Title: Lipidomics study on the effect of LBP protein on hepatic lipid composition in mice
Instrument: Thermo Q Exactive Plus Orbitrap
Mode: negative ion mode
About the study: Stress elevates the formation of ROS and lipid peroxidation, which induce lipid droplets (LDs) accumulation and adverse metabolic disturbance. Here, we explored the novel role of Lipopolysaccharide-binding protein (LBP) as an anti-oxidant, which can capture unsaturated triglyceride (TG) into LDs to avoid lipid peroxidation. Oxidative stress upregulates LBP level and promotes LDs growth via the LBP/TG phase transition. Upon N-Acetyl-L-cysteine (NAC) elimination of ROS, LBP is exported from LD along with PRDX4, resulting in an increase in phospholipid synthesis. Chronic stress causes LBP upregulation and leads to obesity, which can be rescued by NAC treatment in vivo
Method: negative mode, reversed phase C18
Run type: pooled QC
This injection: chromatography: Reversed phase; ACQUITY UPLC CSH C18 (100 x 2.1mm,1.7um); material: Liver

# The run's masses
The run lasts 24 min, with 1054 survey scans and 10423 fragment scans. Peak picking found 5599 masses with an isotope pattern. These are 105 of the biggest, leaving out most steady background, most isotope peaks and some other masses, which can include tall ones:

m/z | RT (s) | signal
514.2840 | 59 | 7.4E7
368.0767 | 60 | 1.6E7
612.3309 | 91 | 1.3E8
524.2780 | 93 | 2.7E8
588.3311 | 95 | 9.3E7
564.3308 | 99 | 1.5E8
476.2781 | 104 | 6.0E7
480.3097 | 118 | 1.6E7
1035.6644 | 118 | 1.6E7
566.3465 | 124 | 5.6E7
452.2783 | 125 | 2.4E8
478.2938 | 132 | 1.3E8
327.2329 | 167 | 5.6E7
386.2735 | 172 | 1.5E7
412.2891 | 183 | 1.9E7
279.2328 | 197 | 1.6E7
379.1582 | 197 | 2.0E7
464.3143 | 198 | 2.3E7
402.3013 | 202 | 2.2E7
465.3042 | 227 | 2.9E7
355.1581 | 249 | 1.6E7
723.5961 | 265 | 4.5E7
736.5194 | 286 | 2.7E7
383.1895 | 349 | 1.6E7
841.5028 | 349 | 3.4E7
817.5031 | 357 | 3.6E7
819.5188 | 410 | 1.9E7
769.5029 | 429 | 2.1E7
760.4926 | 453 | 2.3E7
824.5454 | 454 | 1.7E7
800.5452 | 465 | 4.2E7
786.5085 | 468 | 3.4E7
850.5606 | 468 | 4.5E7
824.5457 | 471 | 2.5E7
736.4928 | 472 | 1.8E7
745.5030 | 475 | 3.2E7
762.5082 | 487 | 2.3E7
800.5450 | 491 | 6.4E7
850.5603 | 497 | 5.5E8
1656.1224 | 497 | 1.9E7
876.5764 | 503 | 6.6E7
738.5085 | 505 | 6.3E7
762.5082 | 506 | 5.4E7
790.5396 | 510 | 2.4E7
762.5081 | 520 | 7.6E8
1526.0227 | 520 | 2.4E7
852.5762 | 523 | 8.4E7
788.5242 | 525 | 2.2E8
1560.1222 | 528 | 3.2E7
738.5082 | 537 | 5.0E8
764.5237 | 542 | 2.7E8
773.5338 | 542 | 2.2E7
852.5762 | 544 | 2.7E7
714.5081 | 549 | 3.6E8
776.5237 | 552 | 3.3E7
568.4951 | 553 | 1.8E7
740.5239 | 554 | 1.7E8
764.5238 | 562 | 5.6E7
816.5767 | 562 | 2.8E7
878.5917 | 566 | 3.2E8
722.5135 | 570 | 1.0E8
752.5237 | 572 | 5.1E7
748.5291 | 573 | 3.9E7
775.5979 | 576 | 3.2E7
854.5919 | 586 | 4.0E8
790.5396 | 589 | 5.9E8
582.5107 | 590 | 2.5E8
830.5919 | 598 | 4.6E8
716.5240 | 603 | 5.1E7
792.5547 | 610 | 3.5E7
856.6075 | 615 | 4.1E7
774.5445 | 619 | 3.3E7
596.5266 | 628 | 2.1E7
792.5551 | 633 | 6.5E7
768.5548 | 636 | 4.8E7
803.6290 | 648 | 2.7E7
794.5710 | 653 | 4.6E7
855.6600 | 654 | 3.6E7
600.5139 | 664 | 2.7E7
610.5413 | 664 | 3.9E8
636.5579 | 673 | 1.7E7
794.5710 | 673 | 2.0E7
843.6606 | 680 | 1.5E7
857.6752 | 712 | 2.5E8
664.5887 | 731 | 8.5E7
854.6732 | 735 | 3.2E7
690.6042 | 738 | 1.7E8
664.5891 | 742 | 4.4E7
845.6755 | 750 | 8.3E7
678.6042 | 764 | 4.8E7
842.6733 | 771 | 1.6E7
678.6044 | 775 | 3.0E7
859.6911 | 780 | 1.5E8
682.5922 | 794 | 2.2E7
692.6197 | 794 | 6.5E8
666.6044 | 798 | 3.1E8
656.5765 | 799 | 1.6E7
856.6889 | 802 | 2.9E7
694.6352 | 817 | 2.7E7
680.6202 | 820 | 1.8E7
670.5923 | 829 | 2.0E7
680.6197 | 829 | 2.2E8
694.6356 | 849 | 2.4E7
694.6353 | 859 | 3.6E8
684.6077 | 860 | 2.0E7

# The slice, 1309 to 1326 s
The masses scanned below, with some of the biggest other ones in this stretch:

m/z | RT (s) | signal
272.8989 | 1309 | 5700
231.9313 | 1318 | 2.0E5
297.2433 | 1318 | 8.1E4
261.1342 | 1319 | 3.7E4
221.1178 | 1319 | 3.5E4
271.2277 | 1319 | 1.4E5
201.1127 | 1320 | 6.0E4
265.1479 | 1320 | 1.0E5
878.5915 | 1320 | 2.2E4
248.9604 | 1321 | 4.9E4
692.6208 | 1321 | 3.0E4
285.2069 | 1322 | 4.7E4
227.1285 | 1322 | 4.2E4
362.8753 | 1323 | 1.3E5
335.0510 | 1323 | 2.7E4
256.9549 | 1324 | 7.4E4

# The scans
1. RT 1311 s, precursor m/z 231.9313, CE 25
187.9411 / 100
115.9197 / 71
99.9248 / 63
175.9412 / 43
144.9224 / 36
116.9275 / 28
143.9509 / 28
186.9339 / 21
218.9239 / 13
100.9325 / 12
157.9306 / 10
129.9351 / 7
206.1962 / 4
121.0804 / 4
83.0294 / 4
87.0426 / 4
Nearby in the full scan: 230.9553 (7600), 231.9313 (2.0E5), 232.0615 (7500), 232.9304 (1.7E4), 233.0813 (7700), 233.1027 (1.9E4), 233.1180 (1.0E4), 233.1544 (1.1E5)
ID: Reads as inorganic or metal-containing ion.

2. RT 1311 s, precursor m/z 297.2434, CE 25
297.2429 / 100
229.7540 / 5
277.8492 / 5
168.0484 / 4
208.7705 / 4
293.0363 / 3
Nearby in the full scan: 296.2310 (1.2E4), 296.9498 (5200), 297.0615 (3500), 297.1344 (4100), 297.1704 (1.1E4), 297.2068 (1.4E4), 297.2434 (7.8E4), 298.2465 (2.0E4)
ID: Tentative composition C18H33O3-.

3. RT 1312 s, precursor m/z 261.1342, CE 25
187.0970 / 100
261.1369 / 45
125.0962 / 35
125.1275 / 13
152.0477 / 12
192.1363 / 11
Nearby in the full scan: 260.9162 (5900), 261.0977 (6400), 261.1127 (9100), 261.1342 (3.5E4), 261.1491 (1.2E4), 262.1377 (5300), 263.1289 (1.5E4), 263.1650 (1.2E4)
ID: Tentative composition C12H21O6-.
Peaks: m/z 261.1369 precursor; m/z 187.0970 C9H15O4-; m/z 125.0962 C8H13O-

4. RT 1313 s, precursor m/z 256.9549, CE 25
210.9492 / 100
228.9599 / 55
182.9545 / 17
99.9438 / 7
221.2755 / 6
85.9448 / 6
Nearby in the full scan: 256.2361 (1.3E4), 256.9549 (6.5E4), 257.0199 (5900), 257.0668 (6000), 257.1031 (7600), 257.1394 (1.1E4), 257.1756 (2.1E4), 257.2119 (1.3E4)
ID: Reads as inorganic or metal-containing ion. The spectrum may be mixed.

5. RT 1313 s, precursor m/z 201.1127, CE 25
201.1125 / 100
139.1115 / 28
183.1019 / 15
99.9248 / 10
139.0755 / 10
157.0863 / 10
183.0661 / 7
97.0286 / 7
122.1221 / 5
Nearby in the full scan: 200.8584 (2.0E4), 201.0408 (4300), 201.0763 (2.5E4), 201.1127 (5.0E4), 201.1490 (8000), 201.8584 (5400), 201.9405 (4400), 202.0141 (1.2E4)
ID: Ion formula C10H17O4-; adduct and structure open. This scan alone may not settle the call. The spectrum may be mixed.

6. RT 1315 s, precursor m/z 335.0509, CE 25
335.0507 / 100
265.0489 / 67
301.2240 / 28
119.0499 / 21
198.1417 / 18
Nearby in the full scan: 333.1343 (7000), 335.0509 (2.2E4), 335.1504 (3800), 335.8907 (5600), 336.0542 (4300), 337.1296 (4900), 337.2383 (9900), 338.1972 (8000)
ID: Tentatively Bisphenol AF, Oc1ccc(C(c2ccc(O)cc2)(C(F)(F)F)C(F)(F)F)cc1 or a related isomer (C15H10F6O2, [M-H]-).
Structure candidates for C15H10F6O2 [M-H]-, most likely first: Bisphenol AF, Oc1ccc(C(c2ccc(O)cc2)(C(F)(F)F)C(F)(F)F)cc1 0.48; other 0.52
Peaks: m/z 335.0507 precursor; m/z 265.0489 C14H8F3O2-; m/z 119.0499 C8H7O-

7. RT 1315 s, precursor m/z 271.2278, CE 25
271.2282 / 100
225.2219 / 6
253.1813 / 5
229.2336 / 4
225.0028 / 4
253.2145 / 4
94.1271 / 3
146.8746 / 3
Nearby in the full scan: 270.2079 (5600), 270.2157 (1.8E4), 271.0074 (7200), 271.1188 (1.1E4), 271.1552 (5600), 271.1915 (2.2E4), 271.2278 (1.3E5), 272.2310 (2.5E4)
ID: Tentative composition C16H31O3-.

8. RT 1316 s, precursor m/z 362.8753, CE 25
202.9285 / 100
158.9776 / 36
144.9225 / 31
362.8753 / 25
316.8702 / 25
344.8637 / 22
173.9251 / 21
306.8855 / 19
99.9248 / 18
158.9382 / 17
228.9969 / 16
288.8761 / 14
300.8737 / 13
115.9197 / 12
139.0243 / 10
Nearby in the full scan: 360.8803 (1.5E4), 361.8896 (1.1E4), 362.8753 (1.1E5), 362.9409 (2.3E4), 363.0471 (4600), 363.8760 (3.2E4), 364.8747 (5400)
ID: Reads as inorganic or metal-containing ion.

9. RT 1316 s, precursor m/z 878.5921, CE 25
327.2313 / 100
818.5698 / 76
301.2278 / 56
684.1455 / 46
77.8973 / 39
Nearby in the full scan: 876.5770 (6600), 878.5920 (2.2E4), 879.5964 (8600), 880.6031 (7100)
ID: Tentative composition C49H85NO10P-. Class: Glycerophospholipids.
Peaks: m/z 818.5698 C47H81NO8P-; m/z 327.2313 C15H36O5P-

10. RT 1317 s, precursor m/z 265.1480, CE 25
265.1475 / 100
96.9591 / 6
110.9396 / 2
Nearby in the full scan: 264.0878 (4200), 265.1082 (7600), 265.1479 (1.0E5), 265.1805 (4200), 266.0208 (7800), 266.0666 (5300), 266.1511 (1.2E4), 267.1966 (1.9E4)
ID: Reads as inorganic or metal-containing ion. This scan alone may not settle the call.

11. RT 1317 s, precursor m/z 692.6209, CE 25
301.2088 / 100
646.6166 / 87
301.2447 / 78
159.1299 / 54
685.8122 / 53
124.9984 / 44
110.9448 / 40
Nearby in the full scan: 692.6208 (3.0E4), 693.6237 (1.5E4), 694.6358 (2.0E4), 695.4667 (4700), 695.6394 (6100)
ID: Tentative composition C43H82NO5-. Much of the strong signal is not assigned to this ion.

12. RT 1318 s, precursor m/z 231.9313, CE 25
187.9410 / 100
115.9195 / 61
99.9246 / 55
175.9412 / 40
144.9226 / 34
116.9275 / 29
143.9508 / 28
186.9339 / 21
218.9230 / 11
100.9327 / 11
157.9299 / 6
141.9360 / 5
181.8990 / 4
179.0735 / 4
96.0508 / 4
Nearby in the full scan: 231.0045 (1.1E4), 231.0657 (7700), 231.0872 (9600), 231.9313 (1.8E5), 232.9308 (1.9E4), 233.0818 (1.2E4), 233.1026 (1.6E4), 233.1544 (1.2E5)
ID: Reads as inorganic or metal-containing ion.

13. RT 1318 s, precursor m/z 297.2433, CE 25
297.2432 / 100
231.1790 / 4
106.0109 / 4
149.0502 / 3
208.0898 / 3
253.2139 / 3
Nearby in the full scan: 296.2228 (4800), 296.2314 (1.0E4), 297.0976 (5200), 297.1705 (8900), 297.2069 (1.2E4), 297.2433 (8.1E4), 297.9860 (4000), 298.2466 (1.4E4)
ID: Tentative composition C18H33O3-. This scan alone may not settle the call.

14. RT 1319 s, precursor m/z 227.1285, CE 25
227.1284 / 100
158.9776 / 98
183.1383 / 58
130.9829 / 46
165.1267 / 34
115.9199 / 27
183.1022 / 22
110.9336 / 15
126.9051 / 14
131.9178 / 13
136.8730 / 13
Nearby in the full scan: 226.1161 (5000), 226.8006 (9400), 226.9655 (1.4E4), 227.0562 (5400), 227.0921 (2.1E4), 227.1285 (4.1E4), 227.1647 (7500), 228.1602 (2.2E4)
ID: Tentative composition C12H19O4-. This spectrum alone may not be enough to confirm it. The spectrum may be mixed.

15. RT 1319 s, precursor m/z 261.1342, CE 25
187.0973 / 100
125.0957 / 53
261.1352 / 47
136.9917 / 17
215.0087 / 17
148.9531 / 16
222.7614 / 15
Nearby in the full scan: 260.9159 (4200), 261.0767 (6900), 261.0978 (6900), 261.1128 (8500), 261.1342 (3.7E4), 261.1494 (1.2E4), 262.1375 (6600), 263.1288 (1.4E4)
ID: Tentative composition C12H21O6-. The spectrum may be mixed.

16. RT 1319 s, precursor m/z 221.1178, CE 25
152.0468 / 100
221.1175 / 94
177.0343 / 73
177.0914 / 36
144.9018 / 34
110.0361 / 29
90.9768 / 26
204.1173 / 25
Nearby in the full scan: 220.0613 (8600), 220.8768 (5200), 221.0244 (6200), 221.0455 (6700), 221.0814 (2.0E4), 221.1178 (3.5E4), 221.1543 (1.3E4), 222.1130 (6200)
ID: Tentative composition C13H17O3-. This scan alone may not settle the call. The spectrum may be mixed.

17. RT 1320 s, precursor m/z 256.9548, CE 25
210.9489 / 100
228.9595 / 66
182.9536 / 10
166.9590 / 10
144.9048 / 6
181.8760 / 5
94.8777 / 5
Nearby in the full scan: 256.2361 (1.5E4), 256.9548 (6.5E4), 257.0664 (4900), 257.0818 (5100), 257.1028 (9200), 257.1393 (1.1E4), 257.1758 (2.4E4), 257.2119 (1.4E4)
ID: Reads as inorganic or metal-containing ion. The spectrum may be mixed.

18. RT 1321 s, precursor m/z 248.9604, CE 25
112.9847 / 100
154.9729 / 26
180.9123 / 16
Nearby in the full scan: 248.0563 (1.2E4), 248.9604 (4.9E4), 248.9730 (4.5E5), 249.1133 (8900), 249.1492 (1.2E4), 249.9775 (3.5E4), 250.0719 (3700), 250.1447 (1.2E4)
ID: Reads as inorganic or metal-containing ion. The spectrum may be mixed.

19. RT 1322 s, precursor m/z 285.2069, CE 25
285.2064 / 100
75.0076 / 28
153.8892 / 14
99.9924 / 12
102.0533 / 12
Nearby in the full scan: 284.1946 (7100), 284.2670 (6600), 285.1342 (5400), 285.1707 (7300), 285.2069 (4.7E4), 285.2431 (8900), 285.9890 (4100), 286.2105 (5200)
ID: Tentative composition C16H29O4-.

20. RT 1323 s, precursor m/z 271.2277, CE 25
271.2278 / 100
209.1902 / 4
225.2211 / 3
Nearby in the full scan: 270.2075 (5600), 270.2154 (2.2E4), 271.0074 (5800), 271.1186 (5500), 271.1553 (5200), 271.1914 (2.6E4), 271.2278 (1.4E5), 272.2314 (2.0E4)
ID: Tentative composition C16H31O3-. This scan alone may not settle the call.
Peaks: m/z 271.2278 precursor; m/z 209.1902 C14H25O-

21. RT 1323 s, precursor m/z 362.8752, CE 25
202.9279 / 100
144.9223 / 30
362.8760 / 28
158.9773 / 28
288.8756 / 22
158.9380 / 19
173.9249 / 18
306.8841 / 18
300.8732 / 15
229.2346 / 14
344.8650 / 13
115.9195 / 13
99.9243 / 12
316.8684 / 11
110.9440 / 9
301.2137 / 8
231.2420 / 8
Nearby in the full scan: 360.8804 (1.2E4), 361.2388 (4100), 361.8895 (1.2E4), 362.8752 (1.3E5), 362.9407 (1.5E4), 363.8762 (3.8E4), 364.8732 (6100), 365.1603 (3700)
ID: Reads as inorganic or metal-containing ion.

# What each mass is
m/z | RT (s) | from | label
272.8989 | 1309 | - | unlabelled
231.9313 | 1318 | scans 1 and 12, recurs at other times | probably an inorganic or metal-containing ion (perhaps background, or a peak's tail)
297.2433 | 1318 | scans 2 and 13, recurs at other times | tentatively C18H33O3- (perhaps background, or a peak's tail)
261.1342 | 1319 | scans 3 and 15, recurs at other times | tentatively C12H21O6- (perhaps background, or a peak's tail)
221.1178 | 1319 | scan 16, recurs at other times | tentatively C13H17O3- (the spectrum may be mixed) (perhaps background, or a peak's tail)
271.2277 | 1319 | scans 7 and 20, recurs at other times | tentatively C16H31O3- (perhaps background, or a peak's tail)
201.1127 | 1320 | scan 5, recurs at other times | probably C10H17O4- (the spectrum may be mixed) (perhaps background, or a peak's tail)
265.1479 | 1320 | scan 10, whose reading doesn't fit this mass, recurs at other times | unlabelled (perhaps background, or a peak's tail)
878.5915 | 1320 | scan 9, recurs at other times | tentatively C49H85NO10P- (perhaps background, or a peak's tail)
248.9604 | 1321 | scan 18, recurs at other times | probably an inorganic or metal-containing ion (perhaps background, or a peak's tail)
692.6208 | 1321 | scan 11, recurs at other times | tentatively C43H82NO5- (the spectrum may be mixed) (perhaps background, or a peak's tail)
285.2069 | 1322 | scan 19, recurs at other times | tentatively C16H29O4- (perhaps background, or a peak's tail)
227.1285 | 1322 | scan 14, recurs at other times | tentatively C12H19O4- (the spectrum may be mixed) (perhaps background, or a peak's tail)
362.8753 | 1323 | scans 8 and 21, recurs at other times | probably an inorganic or metal-containing ion (perhaps background, or a peak's tail)
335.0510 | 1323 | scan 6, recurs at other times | tentatively Bisphenol AF or an isomer, C15H10F6O2 [M-H]-, usually a lab contaminant (perhaps background, or a peak's tail)
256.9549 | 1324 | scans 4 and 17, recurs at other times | probably an inorganic or metal-containing ion (perhaps background, or a peak's tail)